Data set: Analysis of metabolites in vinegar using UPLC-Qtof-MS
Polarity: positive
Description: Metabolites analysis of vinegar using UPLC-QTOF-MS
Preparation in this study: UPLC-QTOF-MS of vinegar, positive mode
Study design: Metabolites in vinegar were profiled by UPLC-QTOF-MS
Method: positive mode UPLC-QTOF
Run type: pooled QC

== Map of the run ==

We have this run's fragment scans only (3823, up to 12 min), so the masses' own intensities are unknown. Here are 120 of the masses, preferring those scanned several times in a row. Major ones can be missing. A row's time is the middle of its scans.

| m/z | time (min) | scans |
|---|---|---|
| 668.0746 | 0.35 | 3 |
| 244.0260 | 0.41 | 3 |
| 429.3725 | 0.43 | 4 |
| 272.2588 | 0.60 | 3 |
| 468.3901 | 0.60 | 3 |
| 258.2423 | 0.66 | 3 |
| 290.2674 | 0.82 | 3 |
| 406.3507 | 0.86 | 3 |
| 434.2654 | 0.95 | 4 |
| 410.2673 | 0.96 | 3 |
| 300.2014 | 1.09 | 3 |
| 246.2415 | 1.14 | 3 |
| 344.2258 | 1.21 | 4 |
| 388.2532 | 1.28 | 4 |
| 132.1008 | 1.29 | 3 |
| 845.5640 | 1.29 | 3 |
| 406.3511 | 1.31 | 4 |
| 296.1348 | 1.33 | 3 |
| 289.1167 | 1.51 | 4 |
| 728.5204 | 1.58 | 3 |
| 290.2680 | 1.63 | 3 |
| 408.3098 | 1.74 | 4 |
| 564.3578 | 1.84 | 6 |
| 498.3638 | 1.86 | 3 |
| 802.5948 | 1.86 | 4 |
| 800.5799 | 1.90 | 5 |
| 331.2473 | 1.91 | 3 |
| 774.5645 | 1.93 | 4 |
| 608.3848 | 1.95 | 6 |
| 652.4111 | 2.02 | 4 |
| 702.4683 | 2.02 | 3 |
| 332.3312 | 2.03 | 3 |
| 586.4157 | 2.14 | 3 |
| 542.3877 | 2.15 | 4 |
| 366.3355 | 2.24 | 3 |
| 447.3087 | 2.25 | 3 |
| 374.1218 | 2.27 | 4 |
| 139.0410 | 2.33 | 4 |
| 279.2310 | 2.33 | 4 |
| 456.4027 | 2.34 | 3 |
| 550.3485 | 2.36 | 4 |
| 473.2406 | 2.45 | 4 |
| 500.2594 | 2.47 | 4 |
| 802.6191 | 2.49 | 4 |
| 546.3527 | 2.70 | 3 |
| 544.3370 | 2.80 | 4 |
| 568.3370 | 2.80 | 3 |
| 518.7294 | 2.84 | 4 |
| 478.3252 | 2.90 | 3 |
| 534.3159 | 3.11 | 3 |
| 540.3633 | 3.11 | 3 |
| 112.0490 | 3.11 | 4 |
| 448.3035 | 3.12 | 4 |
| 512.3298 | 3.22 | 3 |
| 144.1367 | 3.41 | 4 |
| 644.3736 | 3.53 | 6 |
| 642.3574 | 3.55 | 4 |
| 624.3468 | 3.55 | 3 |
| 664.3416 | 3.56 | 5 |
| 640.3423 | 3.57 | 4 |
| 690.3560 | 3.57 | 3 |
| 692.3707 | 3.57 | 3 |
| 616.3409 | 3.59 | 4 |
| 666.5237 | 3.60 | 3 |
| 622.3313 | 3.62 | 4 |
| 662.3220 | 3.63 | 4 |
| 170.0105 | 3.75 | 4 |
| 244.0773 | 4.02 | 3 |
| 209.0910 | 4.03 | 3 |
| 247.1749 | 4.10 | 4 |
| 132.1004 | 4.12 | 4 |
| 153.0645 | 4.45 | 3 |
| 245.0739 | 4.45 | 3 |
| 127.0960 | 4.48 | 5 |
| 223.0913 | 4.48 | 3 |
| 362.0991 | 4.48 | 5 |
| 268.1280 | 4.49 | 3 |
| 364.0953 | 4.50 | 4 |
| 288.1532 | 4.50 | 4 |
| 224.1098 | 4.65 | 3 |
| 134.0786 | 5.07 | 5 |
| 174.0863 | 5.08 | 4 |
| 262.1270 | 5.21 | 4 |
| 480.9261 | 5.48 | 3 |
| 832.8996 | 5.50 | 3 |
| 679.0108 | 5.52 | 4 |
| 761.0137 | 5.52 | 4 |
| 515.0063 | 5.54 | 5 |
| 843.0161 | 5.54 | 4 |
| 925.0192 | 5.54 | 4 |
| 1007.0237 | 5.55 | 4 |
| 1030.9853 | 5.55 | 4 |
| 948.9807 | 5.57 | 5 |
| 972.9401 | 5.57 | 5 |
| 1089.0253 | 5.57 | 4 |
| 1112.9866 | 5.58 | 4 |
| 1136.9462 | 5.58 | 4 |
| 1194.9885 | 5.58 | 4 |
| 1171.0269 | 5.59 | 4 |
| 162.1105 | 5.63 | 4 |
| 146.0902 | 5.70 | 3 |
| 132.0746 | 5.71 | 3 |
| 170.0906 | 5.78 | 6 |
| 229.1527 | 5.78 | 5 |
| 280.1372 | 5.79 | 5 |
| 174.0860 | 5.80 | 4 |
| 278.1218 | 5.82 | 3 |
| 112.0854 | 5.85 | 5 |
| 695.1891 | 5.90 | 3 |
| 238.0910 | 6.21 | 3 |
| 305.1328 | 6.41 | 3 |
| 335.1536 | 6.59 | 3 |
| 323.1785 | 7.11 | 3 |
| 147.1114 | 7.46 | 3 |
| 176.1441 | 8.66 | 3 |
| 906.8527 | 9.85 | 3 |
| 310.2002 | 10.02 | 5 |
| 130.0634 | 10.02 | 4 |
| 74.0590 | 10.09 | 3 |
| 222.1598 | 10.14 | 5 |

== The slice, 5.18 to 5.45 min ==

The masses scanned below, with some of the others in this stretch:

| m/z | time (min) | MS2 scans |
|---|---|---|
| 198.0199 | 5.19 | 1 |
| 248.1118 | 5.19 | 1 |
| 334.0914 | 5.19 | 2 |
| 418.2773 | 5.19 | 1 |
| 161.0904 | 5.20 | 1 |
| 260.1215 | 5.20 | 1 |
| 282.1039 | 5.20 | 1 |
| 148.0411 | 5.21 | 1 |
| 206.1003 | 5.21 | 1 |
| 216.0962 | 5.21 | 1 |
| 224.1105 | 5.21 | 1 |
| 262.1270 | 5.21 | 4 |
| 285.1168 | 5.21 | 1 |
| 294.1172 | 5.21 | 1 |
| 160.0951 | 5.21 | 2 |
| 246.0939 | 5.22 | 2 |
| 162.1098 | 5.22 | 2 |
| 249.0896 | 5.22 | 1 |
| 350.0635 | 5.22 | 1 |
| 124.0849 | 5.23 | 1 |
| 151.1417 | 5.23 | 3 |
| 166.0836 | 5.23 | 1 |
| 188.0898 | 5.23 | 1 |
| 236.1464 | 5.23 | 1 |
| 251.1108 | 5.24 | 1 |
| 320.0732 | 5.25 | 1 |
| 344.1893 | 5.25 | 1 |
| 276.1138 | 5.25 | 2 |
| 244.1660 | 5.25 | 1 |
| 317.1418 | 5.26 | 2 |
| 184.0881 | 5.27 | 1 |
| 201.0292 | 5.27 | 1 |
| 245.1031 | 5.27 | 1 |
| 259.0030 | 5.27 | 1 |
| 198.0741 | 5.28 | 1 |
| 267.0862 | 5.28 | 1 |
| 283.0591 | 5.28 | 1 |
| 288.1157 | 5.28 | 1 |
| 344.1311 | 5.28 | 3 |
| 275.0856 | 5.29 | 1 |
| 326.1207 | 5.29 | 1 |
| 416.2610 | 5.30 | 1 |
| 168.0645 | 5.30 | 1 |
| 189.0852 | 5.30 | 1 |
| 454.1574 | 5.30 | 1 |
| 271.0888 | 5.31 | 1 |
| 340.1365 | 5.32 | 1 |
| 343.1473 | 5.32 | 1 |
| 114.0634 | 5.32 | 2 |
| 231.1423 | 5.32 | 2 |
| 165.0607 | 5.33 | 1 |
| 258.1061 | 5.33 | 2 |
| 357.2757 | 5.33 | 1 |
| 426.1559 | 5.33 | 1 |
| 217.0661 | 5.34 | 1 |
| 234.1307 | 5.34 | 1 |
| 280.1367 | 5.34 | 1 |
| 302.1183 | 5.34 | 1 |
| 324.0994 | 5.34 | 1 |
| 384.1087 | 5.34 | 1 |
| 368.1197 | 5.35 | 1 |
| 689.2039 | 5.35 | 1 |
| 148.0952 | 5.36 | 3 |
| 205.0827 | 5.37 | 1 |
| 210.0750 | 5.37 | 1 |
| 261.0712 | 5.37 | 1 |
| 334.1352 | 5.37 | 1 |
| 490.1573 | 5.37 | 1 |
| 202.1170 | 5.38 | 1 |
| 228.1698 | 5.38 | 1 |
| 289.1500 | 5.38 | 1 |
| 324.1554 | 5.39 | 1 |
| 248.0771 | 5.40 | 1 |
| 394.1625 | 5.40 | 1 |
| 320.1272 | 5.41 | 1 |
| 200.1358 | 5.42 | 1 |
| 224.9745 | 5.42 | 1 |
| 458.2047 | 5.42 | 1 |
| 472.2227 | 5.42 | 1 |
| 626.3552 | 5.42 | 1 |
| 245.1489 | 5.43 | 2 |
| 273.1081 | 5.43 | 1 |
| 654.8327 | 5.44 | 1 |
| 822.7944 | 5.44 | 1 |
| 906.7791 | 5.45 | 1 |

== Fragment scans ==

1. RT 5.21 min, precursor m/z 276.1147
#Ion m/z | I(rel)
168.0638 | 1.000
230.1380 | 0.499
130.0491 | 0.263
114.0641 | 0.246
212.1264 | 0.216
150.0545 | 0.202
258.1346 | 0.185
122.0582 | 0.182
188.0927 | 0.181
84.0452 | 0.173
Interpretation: Neutral losses: C6H10O5 to 114.0641. Low-mass fragments fit 84.0452 C4H6NO+.

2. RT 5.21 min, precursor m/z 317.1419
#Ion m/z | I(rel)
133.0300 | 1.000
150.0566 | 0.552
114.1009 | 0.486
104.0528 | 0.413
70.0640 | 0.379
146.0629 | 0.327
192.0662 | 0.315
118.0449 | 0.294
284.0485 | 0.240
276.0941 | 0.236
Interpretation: Low-mass fragments fit 70.0640 C4H8N+.

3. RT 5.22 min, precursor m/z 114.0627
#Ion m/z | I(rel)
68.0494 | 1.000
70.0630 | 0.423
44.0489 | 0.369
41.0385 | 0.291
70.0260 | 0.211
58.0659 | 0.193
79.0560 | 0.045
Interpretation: Low-mass fragments fit 70.0630 C4H8N+, 44.0489 C2H6N+.

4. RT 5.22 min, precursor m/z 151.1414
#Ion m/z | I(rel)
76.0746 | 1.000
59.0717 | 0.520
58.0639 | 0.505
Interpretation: Composition C6H19N2O2+; not identified further. (p = 1.00).
Peaks:
  58.0639: C3H8N+
  76.0746: C3H10NO+

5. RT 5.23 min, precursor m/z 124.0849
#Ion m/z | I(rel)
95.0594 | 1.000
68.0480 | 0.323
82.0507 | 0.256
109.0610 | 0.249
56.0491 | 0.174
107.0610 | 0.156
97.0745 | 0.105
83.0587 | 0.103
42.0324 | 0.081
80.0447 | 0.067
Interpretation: Composition C6H10N3+; not identified further. (p = 0.99).
Peaks:
  42.0324: C2H4N+
  56.0491: C3H6N+
  68.0480: C4H6N+
  83.0587: C4H7N2+
  95.0594: C5H7N2+
  97.0745: C5H9N2+
  107.0610: C6H7N2+

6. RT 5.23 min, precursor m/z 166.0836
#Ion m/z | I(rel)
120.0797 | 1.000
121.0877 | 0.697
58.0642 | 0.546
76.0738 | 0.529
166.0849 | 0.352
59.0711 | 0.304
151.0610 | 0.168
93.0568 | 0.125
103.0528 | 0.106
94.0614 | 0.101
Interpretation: Ion C9H12NO2+, likely [M+H]+ of C9H11NO2; structure open. (p = 0.83).
Peaks:
  58.0642: C3H8N+
  103.0528: C8H7+
  120.0797: C8H10N+
  166.0849: C9H12NO2+ precursor

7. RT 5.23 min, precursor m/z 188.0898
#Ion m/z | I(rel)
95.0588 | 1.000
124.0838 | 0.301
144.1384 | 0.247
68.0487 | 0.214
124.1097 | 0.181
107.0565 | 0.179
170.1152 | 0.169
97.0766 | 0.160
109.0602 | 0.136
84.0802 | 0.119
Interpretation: Composition C8H14NO4+; not identified further. This ion alone may not settle the call.

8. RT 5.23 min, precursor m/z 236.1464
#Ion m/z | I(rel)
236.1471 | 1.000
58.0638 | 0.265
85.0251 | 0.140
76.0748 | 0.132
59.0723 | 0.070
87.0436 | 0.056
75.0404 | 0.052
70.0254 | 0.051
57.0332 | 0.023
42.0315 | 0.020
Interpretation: Low-mass fragments fit 87.0436 C4H7O2+, 76.0748 C3H10NO+, 58.0638 C3H8N+, 57.0332 C3H5O+.

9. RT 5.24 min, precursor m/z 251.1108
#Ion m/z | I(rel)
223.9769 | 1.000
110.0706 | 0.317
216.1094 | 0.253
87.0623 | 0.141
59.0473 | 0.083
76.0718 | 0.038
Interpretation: Best ion formula, uncertain: C11H15N4O3+. This ion alone may not settle the call. Some main peaks are unassigned, so the spectrum may be mixed.

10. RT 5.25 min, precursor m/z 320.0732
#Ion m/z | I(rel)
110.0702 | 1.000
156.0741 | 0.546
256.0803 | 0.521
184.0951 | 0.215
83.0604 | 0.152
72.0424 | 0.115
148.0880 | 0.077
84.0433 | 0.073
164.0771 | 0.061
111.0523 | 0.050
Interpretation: Low-mass fragments fit 83.0604 C4H7N2+, 72.0424 C3H6NO+.

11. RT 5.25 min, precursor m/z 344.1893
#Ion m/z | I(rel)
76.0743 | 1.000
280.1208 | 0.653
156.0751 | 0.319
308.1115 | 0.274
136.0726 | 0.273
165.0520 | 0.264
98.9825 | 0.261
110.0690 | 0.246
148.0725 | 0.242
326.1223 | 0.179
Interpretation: Low-mass fragments fit 76.0743 C3H10NO+.

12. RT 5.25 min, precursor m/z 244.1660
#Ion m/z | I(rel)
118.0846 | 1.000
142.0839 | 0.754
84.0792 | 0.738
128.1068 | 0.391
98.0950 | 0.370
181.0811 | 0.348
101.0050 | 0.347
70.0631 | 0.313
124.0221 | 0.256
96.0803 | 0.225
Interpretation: Low-mass fragments fit 118.0846 C5H12NO2+, 98.0950 C6H12N+, 84.0792 C5H10N+, 70.0631 C4H8N+.

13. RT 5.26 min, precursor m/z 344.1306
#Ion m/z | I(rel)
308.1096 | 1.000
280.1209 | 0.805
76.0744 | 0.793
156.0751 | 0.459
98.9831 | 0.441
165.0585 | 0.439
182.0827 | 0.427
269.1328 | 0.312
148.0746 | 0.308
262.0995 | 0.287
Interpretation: Ion C15H22NO8+, likely [M+H]+ of C15H21NO8; structure open.

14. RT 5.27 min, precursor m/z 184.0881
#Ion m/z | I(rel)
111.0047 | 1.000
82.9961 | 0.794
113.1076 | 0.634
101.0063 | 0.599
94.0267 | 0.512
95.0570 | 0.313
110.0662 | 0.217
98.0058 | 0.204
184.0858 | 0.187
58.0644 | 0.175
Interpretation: Low-mass fragments fit 58.0644 C3H8N+.

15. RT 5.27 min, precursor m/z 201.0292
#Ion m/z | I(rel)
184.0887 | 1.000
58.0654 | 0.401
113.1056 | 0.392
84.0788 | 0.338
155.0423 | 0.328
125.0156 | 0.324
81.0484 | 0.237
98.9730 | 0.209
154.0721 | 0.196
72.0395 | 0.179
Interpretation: Unassigned.

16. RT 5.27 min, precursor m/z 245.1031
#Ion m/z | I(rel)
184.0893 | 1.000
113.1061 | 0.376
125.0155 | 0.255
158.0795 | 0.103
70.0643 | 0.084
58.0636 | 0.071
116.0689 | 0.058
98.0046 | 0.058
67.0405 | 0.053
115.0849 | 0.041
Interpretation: Composition C9H17N4O2S+; not identified further. (p = 0.95).
Peaks:
  58.0636: C3H8N+
  70.0643: C4H8N+
  98.0046: C4H4NS+
  113.1061: C6H13N2+
  115.0849: C5H11N2O+
  116.0689: C5H10NO2+
  125.0155: C5H5N2S+
  184.0893: C8H14N3S+

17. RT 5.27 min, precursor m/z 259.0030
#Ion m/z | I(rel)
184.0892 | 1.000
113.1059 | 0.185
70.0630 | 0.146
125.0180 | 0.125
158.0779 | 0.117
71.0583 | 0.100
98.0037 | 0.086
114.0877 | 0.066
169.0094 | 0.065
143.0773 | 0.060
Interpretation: Not annotated.

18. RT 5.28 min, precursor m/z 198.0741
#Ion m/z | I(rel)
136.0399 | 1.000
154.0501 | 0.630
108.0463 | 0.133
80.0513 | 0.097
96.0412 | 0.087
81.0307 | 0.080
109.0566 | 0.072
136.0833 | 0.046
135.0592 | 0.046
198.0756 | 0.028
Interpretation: Candidate ion formulas, none certain: C9H12NO4+ 0.63. If C9H12NO4+: assigned ions: 154.0501 C7H8NO3+, 136.0399 C7H6NO2+.

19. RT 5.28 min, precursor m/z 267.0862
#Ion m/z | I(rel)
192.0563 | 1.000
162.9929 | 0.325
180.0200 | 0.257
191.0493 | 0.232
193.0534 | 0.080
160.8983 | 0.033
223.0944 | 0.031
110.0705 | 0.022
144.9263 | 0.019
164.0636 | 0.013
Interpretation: Composition C9H16N4NaO2S+; not identified further. This ion alone may not settle the call. (p = 0.93).
Peaks:
  162.9929: C5H4N2NaOS+
  192.0563: C7H11N3NaS+
  193.0534: C8H9N4S+

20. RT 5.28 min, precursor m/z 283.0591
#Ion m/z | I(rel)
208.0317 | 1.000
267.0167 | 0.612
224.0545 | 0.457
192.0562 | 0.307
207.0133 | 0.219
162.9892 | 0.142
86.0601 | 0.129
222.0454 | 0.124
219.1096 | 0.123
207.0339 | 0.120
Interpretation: Best ion formula, uncertain: C9H16KN4O2S+. This ion alone may not settle the call.

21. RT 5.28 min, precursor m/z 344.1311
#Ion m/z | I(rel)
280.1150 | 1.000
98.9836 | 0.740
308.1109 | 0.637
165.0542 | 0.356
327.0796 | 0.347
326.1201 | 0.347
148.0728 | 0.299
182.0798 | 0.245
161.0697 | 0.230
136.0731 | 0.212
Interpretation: Ion C15H22NO8+, likely [M+H]+ of C15H21NO8; structure open. (p = 0.79).
Peaks:
  136.0731: C8H10NO+
  165.0542: C9H9O3+
  182.0798: C9H12NO3+
  280.1150: C14H18NO5+
  308.1109: C15H18NO6+
  326.1201: C15H20NO7+

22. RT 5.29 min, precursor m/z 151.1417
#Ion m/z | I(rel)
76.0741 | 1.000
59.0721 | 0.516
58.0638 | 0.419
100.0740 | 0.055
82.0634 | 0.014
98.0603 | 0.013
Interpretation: Composition C6H19N2O2+; not identified further. (p = 1.00). Likely class: Organonitrogen compounds.
Peaks:
  58.0638: C3H8N+
  76.0741: C3H10NO+

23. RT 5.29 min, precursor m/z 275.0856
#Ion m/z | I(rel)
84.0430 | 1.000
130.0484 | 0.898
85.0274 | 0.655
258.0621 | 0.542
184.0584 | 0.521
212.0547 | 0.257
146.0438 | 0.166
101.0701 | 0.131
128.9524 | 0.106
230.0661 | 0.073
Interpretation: Ion C10H15N2O7+, likely [M+H]+ of C10H14N2O7; structure open. (p = 0.79).
Peaks:
  84.0430: C4H6NO+
  85.0274: C4H5O2+
  101.0701: C4H9N2O+
  130.0484: C5H8NO3+
  146.0438: C5H8NO4+
  184.0584: C8H10NO4+
  212.0547: C9H10NO5+
  230.0661: C9H12NO6+
  258.0621: C10H12NO7+

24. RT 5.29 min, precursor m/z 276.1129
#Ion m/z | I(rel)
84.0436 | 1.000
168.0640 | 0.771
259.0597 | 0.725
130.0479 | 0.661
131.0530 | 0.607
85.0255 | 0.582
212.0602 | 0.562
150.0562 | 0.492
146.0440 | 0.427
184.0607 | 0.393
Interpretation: No confident match or formula.

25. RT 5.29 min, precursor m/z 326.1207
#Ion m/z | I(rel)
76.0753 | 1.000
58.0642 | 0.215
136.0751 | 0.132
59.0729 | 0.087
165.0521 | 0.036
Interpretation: Best ion formula, uncertain: C15H20NO7+. This ion alone may not settle the call. (p = 0.83).
Peaks:
  58.0642: C3H8N+
  76.0753: C3H10NO+
  136.0751: C8H10NO+

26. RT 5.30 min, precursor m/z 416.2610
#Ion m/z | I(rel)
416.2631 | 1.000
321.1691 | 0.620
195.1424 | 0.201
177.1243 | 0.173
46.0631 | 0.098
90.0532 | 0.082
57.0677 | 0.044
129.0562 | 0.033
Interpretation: Low-mass fragments fit 90.0532 C3H8NO2+, 57.0677 C4H9+, 46.0631 C2H8N+.

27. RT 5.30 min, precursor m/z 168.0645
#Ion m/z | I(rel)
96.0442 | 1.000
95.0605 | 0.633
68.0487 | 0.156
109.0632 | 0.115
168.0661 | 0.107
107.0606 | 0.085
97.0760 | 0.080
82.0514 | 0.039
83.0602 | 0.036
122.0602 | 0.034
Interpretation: Composition C8H10NO3+; not identified further. (p = 0.98).
Peaks:
  68.0487: C4H6N+
  96.0442: C5H6NO+
  109.0632: C7H9O+
  168.0661: C8H10NO3+ precursor
Ranked candidates:
  3-(3-hydroxypyridin-1-ium-1-yl)propanoate, O=C(O)CC[n+]1cccc(O)c1 as [M]+ 9%
  3-(2-formylpyrrol-1-yl)propanoic acid, O=Cc1cccn1CCC(=O)O as [M+H]+ 3%
  not listed 88%

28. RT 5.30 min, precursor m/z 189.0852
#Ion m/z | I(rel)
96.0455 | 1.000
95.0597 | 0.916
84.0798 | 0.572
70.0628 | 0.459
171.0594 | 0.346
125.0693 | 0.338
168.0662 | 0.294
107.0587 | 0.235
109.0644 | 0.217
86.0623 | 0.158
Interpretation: Best ion formula, uncertain: C7H13N2O4+. (p = 0.57).
Peaks:
  70.0628: C4H8N+
  84.0798: C5H10N+
  95.0597: C5H7N2+
  96.0455: C5H6NO+
  107.0587: C6H7N2+
  125.0693: C6H9N2O+
Ranked candidates for C7H12N2O4 [M+H]+:
  Tabtoxinine-delta-lactam, NCC1(O)CCC(C(=O)O)NC1=O 7%
  DMDM hydantoin, CC1(C)C(=O)N(CO)C(=O)N1CO 5%
  not listed 88%

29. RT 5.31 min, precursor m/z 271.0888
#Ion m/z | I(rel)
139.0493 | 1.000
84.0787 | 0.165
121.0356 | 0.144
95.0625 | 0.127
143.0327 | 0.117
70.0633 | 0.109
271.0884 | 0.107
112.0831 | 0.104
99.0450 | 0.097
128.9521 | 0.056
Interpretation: Ion C11H15N2O6+, likely [M+H]+ of C11H14N2O6; structure open. (p = 0.91).
Peaks:
  70.0633: C4H8N+
  84.0787: C5H10N+
  99.0450: C5H7O2+
  139.0493: C6H7N2O2+
  143.0327: C6H7O4+
  271.0884: C11H15N2O6+ precursor
Ranked candidates for C11H14N2O6 [M+H]+:
  Clitidine, N=c1ccn(C2OC(CO)C(O)C2O)cc1C(=O)O 16%
  not listed 84%

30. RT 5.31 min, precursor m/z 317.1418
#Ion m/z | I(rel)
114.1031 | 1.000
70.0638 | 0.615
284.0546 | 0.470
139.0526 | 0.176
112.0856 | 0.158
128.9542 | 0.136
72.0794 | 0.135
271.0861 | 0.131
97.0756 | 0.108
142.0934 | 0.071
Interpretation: Low-mass fragments fit 72.0794 C4H10N+, 70.0638 C4H8N+.

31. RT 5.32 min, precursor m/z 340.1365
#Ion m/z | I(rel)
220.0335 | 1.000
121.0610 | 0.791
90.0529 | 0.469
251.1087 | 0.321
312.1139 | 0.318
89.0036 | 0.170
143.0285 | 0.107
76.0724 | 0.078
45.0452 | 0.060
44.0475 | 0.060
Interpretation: Low-mass fragments fit 90.0529 C3H8NO2+, 44.0475 C2H6N+.

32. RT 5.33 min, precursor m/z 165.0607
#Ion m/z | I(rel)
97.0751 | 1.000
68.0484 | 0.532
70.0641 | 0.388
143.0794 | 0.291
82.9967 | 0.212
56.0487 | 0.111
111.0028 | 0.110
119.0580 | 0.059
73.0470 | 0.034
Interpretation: Low-mass fragments fit 70.0641 C4H8N+, 56.0487 C3H6N+.

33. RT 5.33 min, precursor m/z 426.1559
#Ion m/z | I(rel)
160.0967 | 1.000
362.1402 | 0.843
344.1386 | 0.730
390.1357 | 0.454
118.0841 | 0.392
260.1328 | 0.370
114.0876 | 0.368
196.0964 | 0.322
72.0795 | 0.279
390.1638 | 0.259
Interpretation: Neutral losses: 2 H2O to 390.1357, CH2O2 + H2O to 362.1402. Low-mass fragments fit 118.0841 C5H12NO2+, 72.0795 C4H10N+.

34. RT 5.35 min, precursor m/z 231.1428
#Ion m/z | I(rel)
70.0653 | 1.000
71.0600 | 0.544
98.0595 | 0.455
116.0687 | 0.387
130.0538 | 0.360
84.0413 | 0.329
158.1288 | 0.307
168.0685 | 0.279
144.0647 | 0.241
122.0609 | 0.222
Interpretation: Ion C9H19N4O3+, likely [M+H]+ of C9H18N4O3; structure open. (p = 0.78). Likely class: Carboxylic acids and derivatives.
Peaks:
  70.0653: C4H8N+
  71.0600: C3H7N2+
  98.0595: C5H8NO+
  122.0609: C7H8NO+
  144.0647: C6H10NO3+
  158.1288: C7H16N3O+
Ranked candidates for C9H18N4O3 [M+H]+:
  CN(C)C(=N)NCCCC(NC=O)C(=O)O (in silico) 7%
  CN=C(NC)NCCCC(NC=O)C(=O)O (in silico) 3%
  not listed 90%

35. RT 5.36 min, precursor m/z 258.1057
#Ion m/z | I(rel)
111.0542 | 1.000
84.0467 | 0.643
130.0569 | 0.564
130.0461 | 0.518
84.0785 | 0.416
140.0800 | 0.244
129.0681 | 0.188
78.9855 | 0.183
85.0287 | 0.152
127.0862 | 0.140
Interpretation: Low-mass fragments fit 85.0287 C4H5O2+, 84.0785 C5H10N+.

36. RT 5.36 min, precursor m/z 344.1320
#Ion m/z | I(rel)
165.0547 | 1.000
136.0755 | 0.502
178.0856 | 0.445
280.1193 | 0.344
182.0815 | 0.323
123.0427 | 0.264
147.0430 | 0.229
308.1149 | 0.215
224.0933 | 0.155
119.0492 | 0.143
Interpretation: Ion C15H22NO8+, likely [M+H]+ of C15H21NO8; structure open. (p = 0.98).
Peaks:
  119.0492: C8H7O+
  123.0427: C7H7O2+
  136.0755: C8H10NO+
  147.0430: C9H7O2+
  165.0547: C9H9O3+
  178.0856: C10H12NO2+
  182.0815: C9H12NO3+
  280.1193: C14H18NO5+
Ranked candidates for C15H21NO8 [M+H]+:
  O=C(O)C(Cc1ccc(O)cc1)NC1OC(CO)C(O)C(O)C1O 10%
  N-Fructosyl tyrosine, O=C(O)C(Cc1ccc(O)cc1)NCC1(O)OC(CO)C(O)C1O 8%
  N-(1-deoxy-fructopyranos-1-yl)-tyrosine betaine, O=C(O)C(Cc1ccc(O)cc1)NCC1(O)OCC(O)C(O)C1O 8%
  O=C(O)C(Cc1ccc(O)cc1)NC1(CO)OC(CO)C(O)C1O 5%
  O=CC(NC(Cc1ccc(O)cc1)C(=O)O)C(O)C(O)C(O)CO (in silico) 3%
  not listed 66%

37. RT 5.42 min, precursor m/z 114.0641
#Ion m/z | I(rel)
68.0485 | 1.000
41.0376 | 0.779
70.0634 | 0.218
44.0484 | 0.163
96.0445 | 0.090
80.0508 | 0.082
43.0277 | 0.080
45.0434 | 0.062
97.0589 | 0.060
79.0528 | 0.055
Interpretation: Low-mass fragments fit 70.0634 C4H8N+, 44.0484 C2H6N+, 41.0376 C3H5+. Candidate ion formulas, none certain: C4H8N3O+ 0.37.

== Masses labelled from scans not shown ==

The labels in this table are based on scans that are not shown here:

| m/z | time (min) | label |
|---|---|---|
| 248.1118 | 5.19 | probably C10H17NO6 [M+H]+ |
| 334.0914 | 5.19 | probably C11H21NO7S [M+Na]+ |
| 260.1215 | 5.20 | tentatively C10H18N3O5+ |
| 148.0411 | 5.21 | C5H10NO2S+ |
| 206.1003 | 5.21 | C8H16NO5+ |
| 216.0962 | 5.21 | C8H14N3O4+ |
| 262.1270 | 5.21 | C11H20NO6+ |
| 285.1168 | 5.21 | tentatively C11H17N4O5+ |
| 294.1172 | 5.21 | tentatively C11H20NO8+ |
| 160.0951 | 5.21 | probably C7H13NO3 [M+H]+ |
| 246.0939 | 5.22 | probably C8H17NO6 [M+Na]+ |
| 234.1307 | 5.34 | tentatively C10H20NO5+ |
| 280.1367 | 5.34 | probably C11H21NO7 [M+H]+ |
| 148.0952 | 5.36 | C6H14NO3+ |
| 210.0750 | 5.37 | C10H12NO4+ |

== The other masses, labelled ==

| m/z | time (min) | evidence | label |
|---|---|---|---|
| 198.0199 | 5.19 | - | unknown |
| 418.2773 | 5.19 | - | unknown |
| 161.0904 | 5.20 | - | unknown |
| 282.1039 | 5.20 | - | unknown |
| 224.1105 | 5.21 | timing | probably [M+H]+ of the molecule that gives 246.0939 (C8H17NO6) |
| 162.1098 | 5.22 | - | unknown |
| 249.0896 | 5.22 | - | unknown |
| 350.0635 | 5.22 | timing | probably [M+K]+ of the molecule that gives 334.0914 (C11H21NO7S) |
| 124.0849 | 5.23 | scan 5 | C6H10N3+ |
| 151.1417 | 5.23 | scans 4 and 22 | C6H19N2O2+ |
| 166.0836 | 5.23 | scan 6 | probably C9H11NO2 [M+H]+ |
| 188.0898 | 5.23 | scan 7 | probably C8H14NO4+ |
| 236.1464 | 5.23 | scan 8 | unknown |
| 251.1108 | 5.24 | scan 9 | tentatively C11H15N4O3+ (the spectrum may be mixed) |
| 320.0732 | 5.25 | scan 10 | unknown |
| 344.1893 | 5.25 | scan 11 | unknown |
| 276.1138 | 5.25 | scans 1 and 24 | unknown |
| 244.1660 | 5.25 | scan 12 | unknown |
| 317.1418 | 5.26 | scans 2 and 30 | unknown |
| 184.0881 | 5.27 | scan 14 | unknown |
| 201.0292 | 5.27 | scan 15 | unknown |
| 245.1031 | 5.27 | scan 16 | C9H17N4O2S+ |
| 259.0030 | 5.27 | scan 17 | unknown |
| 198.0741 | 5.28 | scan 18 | unknown |
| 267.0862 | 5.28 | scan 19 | probably C9H16N4NaO2S+ |
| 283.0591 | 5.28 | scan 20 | tentatively C9H16KN4O2S+ |
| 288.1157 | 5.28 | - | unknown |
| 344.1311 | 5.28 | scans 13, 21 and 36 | probably C15H21NO8 [M+H]+ |
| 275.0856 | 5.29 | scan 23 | probably C10H14N2O7 [M+H]+ |
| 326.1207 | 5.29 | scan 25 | tentatively C15H20NO7+ |
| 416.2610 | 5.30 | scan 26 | unknown |
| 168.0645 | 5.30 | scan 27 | C8H10NO3+ |
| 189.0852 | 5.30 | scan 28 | tentatively C7H13N2O4+ |
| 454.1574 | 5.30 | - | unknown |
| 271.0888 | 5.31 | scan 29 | probably C11H14N2O6 [M+H]+ |
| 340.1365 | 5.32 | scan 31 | unknown |
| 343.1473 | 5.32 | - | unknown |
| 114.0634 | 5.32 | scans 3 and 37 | unknown |
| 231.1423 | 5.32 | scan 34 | probably C9H18N4O3 [M+H]+ |
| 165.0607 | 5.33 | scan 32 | unknown |
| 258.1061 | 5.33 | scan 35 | unknown |
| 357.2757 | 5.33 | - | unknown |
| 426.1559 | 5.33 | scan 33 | unknown |
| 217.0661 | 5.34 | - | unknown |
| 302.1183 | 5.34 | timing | probably [M+Na]+ of the molecule that gives 280.1367 (C11H21NO7) |
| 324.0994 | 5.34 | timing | probably [M+2Na-H]+ of the molecule that gives 280.1367 (C11H21NO7) |
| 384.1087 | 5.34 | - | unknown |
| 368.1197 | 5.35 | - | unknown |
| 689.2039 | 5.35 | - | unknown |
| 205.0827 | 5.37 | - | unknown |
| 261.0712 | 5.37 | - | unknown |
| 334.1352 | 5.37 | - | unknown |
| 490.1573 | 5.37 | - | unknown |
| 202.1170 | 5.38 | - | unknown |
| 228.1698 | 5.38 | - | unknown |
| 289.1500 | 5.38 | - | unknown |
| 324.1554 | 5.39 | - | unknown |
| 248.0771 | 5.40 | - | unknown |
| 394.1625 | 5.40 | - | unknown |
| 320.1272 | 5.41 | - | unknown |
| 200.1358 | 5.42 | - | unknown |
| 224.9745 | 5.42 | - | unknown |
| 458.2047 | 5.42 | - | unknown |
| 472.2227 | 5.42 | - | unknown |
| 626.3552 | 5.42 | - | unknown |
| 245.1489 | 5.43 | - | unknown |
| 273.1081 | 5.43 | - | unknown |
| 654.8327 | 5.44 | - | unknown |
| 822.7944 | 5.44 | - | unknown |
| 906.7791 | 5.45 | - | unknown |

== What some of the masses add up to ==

- At 5.19 min, 2 masses probably come from one molecule, C11H21NO7S: 334.0914 [M+Na]+ and 350.0635 [M+K]+.
- At 5.22 min, 2 masses probably come from one molecule, C8H17NO6: 246.0939 [M+Na]+ and 224.1105 [M+H]+.
- At 5.34 min, 3 masses probably come from one molecule, C11H21NO7: 280.1367 [M+H]+, 302.1183 [M+Na]+ and 324.0994 [M+2Na-H]+.